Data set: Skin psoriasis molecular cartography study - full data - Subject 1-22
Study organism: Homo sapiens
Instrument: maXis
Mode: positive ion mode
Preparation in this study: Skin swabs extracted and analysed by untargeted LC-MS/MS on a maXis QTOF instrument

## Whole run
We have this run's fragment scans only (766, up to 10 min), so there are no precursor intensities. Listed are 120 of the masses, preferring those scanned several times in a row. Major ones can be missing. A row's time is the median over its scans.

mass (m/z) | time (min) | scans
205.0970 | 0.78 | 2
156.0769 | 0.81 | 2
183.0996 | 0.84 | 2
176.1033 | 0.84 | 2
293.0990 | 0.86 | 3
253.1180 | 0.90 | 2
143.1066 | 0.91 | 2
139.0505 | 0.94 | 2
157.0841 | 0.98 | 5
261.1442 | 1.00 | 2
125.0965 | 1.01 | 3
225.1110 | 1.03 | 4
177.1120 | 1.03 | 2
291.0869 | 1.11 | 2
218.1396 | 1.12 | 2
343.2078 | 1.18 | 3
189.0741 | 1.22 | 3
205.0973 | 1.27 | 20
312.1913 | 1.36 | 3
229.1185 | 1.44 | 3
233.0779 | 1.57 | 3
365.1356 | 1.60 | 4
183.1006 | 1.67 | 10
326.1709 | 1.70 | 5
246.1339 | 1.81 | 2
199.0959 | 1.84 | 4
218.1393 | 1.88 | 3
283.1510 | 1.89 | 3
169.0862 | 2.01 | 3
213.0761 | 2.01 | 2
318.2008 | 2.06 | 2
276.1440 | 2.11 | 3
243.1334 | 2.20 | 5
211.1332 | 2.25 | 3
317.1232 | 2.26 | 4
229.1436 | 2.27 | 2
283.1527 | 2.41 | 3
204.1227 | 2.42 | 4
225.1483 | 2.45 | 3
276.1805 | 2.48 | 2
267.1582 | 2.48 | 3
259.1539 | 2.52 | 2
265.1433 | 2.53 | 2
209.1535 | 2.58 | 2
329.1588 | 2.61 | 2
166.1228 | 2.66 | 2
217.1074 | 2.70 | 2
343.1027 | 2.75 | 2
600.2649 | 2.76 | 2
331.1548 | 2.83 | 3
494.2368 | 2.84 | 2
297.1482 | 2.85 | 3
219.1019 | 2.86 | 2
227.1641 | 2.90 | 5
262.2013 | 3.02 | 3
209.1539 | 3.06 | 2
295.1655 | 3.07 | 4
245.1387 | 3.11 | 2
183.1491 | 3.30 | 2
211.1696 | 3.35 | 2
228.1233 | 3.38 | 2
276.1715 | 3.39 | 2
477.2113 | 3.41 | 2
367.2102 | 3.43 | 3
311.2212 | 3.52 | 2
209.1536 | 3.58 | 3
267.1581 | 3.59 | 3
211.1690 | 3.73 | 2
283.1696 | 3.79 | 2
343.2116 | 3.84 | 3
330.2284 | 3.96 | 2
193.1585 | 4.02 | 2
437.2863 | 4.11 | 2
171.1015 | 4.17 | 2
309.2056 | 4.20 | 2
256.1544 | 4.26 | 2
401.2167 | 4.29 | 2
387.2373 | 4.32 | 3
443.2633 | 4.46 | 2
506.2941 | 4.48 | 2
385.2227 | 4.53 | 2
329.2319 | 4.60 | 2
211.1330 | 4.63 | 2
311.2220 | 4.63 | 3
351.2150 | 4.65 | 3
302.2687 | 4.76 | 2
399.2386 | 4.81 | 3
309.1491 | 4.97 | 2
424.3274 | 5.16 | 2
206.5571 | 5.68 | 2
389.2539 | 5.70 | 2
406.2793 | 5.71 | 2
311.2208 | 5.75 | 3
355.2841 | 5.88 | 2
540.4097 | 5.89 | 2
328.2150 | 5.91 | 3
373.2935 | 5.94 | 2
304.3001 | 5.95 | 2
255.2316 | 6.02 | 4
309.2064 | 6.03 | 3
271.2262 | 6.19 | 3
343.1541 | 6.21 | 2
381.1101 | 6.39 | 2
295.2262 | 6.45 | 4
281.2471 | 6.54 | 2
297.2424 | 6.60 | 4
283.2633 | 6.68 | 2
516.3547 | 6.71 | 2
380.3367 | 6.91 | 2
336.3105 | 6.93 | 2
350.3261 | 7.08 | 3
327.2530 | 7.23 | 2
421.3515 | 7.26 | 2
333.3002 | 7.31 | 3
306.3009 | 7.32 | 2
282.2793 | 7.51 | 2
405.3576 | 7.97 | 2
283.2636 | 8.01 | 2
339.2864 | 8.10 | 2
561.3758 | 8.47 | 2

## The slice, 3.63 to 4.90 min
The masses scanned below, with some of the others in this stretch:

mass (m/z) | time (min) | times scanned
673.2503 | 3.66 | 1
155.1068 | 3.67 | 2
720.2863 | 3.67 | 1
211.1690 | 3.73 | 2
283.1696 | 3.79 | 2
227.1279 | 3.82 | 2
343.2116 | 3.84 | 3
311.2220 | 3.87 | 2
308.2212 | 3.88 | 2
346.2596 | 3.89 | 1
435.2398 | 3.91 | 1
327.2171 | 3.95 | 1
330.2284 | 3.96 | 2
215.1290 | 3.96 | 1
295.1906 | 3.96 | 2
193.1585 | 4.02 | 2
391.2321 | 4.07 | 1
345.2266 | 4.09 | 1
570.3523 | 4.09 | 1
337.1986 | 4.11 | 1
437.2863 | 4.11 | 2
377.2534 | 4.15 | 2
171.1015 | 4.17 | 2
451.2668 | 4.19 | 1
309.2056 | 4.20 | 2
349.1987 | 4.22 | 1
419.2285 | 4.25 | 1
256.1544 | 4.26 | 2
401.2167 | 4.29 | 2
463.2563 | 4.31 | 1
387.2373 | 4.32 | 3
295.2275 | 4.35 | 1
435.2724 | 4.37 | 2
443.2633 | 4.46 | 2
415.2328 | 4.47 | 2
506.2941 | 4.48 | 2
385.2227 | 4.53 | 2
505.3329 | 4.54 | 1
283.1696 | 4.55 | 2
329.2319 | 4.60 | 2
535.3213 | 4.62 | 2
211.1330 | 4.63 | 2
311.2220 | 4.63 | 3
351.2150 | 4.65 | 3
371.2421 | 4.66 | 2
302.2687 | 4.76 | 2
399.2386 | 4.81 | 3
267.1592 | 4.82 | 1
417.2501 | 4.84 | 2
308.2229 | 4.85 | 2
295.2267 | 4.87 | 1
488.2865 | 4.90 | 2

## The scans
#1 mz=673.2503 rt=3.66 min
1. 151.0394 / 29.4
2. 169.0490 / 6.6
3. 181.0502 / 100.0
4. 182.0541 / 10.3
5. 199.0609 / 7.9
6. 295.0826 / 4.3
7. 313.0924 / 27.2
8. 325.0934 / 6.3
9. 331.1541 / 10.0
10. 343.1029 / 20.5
Ion formula C34H41O14+; adduct and structure open. (p = 0.97).
Peaks:
  m/z 343.1029 C15H19O9+
  m/z 331.1541 C19H23O5+
  m/z 325.0934 C15H17O8+
  m/z 313.0924 C14H17O8+
  m/z 295.0826 C14H15O7+
  m/z 199.0609 C9H11O5+
  m/z 181.0502 C9H9O4+
  m/z 169.0490 C8H9O4+
  m/z 151.0394 C8H7O3+

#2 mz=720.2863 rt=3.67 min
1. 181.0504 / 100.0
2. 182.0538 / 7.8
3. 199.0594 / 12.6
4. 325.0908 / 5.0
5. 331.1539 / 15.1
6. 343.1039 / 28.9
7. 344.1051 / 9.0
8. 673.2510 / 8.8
C35H46NO15+; most likely C35H42O15 as [M+NH4]+. No structure assigned. (p = 0.95). Likely class: Tannins.
Chance of each structure for C35H42O15 [M+NH4]+:
  COc1cc(C2Oc3c(OC)cc(CCCO)cc3C2COC2OC(COC(=O)c3cc(OC)c(O)c(OC)c3)C(O)C(O)C2O)ccc1O (in silico) (15%)
  COc1cc(C2Oc3c(OC)cc(CCCO)cc3C2CO)ccc1OC1OC(COC(=O)c2cc(OC)c(O)c(OC)c2)C(O)C(O)C1O (in silico) (6%)
  none of these (79%)
Peaks:
  m/z 673.2510 C34H41O14+ (loss of CH5NO)
  m/z 343.1039 C15H19O9+
  m/z 331.1539 C19H23O5+
  m/z 325.0908 C15H17O8+
  m/z 199.0594 C9H11O5+
  m/z 181.0504 C9H9O4+

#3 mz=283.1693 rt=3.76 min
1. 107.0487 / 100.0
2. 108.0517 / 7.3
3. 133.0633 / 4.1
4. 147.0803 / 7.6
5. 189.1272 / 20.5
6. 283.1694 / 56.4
Ion formula C19H23O2+; adduct and structure open. (p = 1.00).
Chance of each structure for C19H24O3 [M+H-H2O]+:
  Centrolobol, Oc1ccc(CCCCC(O)CCc2ccc(O)cc2)cc1 (10%)
  none of these (90%)
Peaks:
  m/z 283.1694 C19H23O2+ precursor
  m/z 189.1272 C13H17O+ (loss of C6H6O)
  m/z 147.0803 C10H11O+
  m/z 107.0487 C7H7O+

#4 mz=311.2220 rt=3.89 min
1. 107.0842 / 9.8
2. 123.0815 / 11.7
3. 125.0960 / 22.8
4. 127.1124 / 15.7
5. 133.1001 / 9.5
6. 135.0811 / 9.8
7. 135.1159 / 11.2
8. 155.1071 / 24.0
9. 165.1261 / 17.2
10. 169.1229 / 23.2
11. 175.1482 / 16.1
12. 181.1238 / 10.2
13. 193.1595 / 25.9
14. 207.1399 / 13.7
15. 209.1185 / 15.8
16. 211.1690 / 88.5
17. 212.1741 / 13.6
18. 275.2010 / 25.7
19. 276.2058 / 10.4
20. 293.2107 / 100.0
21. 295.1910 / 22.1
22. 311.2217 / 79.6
Ion formula C18H31O4+; adduct and structure open. (p = 0.99).
Peaks:
  m/z 311.2217 C18H31O4+ precursor
  m/z 295.1910 C17H27O4+ (loss of CH4)
  m/z 293.2107 C18H29O3+ (loss of H2O)
  m/z 275.2010 C18H27O2+ (loss of 2 H2O)
  m/z 211.1690 C13H23O2+
  m/z 193.1595 C13H21O+
  m/z 175.1482 C13H19+
  m/z 169.1229 C10H17O2+
  m/z 155.1071 C9H15O2+
  m/z 135.0811 C9H11O+
  m/z 127.1124 C8H15O+
  m/z 125.0960 C8H13O+
  m/z 123.0815 C8H11O+

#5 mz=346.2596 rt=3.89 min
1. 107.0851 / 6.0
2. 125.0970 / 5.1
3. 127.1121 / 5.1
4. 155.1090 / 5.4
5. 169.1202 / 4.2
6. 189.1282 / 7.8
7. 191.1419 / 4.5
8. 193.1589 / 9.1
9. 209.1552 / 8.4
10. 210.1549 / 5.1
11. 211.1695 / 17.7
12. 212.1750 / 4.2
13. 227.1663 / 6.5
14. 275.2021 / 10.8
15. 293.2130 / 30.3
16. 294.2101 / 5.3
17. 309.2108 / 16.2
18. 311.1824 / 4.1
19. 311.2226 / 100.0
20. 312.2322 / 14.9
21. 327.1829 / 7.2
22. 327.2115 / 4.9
C18H36NO5+; most likely C18H32O5 as [M+NH4]+. No structure assigned. (p = 0.96).
Peaks:
  m/z 311.2226 C18H31O4+ (loss of H2O + NH3)
  m/z 275.2021 C18H27O2+
  m/z 211.1695 C13H23O2+
  m/z 189.1282 C13H17O+
  m/z 127.1121 C8H15O+
  m/z 125.0970 C8H13O+
  m/z 107.0851 C8H11+

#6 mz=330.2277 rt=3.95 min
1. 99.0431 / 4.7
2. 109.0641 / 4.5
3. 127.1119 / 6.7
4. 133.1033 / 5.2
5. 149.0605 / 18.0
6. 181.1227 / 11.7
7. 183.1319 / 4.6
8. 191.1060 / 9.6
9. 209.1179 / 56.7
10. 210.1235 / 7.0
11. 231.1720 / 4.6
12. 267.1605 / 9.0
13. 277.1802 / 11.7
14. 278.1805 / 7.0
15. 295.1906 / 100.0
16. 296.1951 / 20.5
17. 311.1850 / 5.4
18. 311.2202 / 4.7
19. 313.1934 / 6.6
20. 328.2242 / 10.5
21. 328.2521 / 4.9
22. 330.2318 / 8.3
C17H32NO5+; most likely C17H28O5 as [M+NH4]+. No structure assigned. (p = 0.92).
Peaks:
  m/z 330.2318 C17H32NO5+ precursor
  m/z 295.1906 C17H27O4+ (loss of H2O + NH3)
  m/z 277.1802 C17H25O3+ (loss of 2 H2O + NH3)
  m/z 267.1605 C15H23O4+
  m/z 181.1227 C11H17O2+
  m/z 149.0605 C9H9O2+
  m/z 127.1119 C8H15O+
  m/z 109.0641 C7H9O+

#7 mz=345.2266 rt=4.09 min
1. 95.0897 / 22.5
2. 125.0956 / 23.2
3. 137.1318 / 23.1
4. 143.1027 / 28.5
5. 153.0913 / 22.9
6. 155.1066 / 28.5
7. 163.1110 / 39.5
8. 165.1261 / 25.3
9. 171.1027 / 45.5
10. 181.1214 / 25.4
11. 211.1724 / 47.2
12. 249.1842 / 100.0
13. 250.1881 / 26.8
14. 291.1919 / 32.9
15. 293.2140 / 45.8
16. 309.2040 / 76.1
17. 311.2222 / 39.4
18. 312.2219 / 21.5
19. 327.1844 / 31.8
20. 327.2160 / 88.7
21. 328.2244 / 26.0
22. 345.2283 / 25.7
Best ion formula, uncertain: C18H33O6+.

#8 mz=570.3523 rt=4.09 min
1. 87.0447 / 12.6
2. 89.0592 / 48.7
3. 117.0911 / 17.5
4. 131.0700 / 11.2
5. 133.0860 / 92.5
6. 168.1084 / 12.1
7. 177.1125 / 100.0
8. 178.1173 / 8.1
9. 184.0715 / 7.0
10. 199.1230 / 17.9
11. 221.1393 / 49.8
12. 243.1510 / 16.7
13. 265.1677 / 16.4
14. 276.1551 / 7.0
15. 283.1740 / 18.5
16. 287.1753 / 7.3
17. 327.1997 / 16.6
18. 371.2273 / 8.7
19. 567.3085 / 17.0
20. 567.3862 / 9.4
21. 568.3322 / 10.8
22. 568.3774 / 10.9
Fragments with one fitting formula: 133.0860 C6H13O3+, 117.0911 C6H13O2+, 89.0592 C4H9O2+, 87.0447 C4H7O2+. Formula: undetermined. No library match.

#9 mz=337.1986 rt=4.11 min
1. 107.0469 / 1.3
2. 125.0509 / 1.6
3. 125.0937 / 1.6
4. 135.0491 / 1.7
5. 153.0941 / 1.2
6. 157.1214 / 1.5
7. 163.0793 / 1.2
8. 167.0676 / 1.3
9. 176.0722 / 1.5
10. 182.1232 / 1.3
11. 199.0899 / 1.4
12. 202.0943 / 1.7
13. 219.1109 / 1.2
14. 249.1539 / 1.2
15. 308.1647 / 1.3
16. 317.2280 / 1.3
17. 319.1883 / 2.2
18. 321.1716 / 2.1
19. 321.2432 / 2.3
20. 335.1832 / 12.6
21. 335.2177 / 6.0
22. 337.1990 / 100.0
Best ion formula, uncertain: C17H30NaO5+.

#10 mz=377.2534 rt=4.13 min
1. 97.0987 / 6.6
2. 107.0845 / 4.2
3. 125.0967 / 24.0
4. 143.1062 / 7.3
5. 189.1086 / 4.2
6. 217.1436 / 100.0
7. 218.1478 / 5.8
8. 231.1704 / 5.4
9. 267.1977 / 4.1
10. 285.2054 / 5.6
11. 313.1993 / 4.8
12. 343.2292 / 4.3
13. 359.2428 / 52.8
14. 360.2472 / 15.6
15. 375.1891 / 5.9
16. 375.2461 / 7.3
Best ion formula, uncertain: C19H37O7+.
Peaks:
  m/z 359.2428 C19H35O6+ (loss of H2O)
  m/z 285.2054 C16H29O4+ (loss of C3H8O3)
  m/z 217.1436 C11H21O4+
  m/z 143.1062 C8H15O2+
  m/z 125.0967 C8H13O+

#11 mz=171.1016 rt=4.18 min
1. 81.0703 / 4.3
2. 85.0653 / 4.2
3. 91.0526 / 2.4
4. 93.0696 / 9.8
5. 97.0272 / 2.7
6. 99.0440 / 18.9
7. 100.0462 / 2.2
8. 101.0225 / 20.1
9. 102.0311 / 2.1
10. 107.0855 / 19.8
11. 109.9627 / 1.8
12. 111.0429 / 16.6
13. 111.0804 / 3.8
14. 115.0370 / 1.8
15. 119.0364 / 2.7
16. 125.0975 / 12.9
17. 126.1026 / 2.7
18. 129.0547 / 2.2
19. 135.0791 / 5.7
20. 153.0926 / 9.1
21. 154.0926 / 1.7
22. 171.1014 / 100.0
C9H15O3+; most likely C9H14O3 as [M+H]+. No structure assigned. A better scan would help confirm this. (p = 0.82).
Chance of each structure for C9H14O3 [M+H]+:
  4-methoxy-2-propyl-2,3-dihydropyran-6-one, CCCC1CC(OC)=CC(=O)O1 (10%)
  none of these (90%)
Peaks:
  m/z 171.1014 C9H15O3+ precursor
  m/z 129.0547 C6H9O3+ (loss of C3H6)
  m/z 111.0804 C7H11O+ (loss of C2H4O2)
  m/z 107.0855 C8H11+ (loss of CH2O2 + H2O)
  m/z 101.0225 C4H5O3+ (loss of C5H10)
  m/z 99.0440 C5H7O2+ (loss of C4H8O)
  m/z 93.0696 C7H9+ (loss of C2H6O3)
  m/z 85.0653 C5H9O+ (loss of C4H6O2)
  m/z 81.0703 C6H9+ (loss of C3H6O3)

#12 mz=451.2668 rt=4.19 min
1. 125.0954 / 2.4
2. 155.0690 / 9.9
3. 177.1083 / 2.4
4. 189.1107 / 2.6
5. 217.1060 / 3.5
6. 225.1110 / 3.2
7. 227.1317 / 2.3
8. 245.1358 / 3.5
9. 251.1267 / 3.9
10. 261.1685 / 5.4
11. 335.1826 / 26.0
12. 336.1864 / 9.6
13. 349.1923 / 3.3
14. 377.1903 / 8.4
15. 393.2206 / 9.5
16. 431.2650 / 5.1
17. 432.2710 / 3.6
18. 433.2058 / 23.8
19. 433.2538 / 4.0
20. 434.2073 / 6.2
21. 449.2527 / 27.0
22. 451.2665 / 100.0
Best ion formula, uncertain: C23H40NaO7+.

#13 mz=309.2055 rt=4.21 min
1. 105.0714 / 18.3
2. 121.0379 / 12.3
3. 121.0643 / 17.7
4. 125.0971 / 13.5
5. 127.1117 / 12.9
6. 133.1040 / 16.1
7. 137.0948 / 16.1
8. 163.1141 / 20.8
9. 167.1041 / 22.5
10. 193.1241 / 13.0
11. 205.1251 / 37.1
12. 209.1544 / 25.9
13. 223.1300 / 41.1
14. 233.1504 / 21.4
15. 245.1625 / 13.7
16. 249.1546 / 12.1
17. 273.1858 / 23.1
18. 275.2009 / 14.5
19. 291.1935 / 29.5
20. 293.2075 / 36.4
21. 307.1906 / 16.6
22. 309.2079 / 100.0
Best ion formula, uncertain: C18H29O4+.

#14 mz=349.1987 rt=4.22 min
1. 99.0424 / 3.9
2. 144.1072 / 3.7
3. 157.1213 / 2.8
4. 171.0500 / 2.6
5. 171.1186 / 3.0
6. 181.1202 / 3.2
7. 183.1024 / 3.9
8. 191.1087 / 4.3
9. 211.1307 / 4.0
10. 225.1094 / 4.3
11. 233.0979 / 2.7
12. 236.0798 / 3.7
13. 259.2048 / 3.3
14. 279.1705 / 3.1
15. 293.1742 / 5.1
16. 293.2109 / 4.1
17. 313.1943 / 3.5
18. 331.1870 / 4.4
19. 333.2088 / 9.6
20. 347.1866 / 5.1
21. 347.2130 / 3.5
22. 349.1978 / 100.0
Best ion formula, uncertain: C18H30NaO5+.

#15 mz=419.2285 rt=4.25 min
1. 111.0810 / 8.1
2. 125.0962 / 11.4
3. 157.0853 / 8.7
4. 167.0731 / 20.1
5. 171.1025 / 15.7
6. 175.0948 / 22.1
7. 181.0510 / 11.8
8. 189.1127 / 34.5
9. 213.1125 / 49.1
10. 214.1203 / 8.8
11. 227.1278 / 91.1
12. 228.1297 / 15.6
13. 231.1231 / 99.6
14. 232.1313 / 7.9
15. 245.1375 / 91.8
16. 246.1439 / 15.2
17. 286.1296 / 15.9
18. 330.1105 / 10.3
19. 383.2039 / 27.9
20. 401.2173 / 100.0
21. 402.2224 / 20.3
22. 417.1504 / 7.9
Best ion formula, uncertain: C20H35O9+.
Peaks:
  m/z 401.2173 C20H33O8+ (loss of H2O)
  m/z 231.1231 C11H19O5+
  m/z 227.1278 C12H19O4+
  m/z 213.1125 C11H17O4+
  m/z 189.1127 C9H17O4+
  m/z 171.1025 C9H15O3+
  m/z 157.0853 C8H13O3+
  m/z 125.0962 C8H13O+
  m/z 111.0810 C7H11O+

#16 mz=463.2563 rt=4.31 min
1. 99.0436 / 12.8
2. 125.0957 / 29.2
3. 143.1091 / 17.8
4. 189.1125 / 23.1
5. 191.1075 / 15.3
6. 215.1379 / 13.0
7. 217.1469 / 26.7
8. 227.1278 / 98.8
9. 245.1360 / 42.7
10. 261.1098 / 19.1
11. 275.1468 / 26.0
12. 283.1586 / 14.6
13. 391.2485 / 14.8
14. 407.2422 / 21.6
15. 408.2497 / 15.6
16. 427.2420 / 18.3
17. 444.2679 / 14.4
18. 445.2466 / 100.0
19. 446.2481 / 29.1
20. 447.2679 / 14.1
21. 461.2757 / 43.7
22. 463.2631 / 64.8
Precursor loses H2O to 445.2466. Formula: undetermined. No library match.

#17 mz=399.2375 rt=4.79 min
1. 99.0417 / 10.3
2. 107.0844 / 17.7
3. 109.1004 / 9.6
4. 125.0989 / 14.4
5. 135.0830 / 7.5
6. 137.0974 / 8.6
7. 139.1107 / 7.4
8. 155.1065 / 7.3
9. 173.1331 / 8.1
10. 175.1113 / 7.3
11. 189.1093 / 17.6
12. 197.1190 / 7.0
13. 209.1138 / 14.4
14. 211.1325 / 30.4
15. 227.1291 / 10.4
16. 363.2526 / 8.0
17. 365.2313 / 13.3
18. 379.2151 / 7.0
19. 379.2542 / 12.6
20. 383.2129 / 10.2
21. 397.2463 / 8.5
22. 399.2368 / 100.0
Best ion formula, uncertain: C21H35O7+.

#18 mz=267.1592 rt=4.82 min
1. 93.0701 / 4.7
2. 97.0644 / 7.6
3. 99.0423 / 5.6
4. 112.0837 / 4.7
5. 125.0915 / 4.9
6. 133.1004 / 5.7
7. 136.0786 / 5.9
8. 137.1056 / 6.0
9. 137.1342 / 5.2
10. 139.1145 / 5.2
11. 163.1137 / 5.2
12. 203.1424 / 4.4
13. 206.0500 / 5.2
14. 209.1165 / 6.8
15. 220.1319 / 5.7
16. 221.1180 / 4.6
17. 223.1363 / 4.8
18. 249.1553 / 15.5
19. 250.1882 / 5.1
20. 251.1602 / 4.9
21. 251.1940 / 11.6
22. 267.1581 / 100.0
Best ion formula, uncertain: C15H23O4+.

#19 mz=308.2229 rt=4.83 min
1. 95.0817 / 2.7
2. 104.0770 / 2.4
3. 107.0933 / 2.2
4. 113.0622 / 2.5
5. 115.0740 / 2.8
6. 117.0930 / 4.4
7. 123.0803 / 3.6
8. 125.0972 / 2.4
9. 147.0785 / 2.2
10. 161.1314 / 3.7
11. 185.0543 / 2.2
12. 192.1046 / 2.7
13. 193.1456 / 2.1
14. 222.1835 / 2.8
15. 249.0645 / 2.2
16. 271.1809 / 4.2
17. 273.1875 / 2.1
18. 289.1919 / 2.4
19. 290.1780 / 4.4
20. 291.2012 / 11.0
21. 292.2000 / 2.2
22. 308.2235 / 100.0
Best ion formula, uncertain: C18H30NO3+. A better scan would help confirm this.

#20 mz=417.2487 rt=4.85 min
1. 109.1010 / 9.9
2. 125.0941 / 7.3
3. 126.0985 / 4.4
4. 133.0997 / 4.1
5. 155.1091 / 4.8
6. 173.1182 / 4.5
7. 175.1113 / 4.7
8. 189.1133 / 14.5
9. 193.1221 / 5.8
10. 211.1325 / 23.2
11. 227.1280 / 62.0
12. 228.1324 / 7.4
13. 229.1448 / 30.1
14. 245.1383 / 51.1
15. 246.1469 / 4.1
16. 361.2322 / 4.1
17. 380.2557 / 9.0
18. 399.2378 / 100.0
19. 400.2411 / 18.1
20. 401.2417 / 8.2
Best ion formula, uncertain: C21H37O8+. Another ion of the same compound would help confirm this. (p = 0.71).
Peaks:
  m/z 399.2378 C21H35O7+ (loss of H2O)
  m/z 245.1383 C12H21O5+
  m/z 227.1280 C12H19O4+
  m/z 211.1325 C12H19O3+
  m/z 193.1221 C12H17O2+
  m/z 189.1133 C9H17O4+
  m/z 175.1113 C12H15O+
  m/z 173.1182 C9H17O3+
  m/z 109.1010 C8H13+

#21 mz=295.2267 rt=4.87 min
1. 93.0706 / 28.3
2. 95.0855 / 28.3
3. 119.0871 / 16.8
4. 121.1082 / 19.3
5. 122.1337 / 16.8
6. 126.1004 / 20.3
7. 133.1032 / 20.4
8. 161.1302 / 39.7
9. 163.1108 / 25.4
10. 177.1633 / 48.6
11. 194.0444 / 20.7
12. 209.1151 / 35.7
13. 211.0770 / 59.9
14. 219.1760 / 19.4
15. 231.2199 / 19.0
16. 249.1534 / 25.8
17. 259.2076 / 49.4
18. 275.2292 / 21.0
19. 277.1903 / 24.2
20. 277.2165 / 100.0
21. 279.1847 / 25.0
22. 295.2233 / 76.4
Precursor loses H2O to 277.2165. Fragments with one fitting formula: 95.0855 C7H11+, 93.0706 C7H9+. Formula: undetermined. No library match.

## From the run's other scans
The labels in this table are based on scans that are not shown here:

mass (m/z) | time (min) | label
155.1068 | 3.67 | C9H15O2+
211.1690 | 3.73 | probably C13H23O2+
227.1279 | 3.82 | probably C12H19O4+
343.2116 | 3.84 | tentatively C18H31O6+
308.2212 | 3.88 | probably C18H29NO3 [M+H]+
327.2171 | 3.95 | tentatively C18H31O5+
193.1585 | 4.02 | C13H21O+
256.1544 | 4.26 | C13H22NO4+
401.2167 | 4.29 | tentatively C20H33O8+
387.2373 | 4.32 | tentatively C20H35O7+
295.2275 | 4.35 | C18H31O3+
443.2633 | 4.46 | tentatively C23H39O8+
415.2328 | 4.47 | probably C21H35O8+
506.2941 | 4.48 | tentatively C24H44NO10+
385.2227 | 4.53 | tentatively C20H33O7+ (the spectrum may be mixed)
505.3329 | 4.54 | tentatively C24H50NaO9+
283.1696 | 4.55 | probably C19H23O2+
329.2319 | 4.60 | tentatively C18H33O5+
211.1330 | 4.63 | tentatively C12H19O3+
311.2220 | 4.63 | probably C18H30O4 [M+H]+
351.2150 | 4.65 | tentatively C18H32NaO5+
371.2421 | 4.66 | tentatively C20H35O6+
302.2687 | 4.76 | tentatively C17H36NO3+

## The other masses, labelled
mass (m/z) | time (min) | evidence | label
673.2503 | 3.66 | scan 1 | C34H41O14+
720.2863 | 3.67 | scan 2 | probably C35H42O15 [M+NH4]+
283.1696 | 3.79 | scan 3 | C19H23O2+
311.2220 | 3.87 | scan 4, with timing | probably [M+H-H2O]+ of the molecule that gives 346.2596 (C18H32O5)
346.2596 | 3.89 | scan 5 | probably C18H32O5 [M+NH4]+
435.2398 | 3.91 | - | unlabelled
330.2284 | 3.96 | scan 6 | probably C17H28O5 [M+NH4]+
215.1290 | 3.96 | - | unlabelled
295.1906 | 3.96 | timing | probably [M+H-H2O]+ of the molecule that gives 330.2284 (C17H28O5)
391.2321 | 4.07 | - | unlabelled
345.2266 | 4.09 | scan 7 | tentatively C18H33O6+
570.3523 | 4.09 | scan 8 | unlabelled
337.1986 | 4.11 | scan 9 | tentatively C17H30NaO5+
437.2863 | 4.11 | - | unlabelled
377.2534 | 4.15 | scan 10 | tentatively C19H37O7+
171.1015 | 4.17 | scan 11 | probably C9H14O3 [M+H]+
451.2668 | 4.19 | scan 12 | tentatively C23H40NaO7+
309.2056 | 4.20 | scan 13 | tentatively C18H29O4+
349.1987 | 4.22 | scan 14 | tentatively C18H30NaO5+
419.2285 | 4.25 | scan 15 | tentatively C20H35O9+
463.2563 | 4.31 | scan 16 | unlabelled
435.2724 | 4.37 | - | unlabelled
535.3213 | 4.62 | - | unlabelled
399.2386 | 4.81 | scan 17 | tentatively C21H35O7+
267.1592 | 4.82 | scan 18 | tentatively C15H23O4+
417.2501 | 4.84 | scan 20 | tentatively C21H37O8+
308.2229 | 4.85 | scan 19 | tentatively C18H30NO3+
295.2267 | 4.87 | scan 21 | unlabelled
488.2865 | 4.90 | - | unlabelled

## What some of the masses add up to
- At 3.89 min, 2 masses probably come from one molecule, C18H32O5: 346.2596 [M+NH4]+ and 311.2220 [M+H-H2O]+.
- At 3.96 min, 2 masses probably come from one molecule, C17H28O5: 330.2284 [M+NH4]+ and 295.1906 [M+H-H2O]+.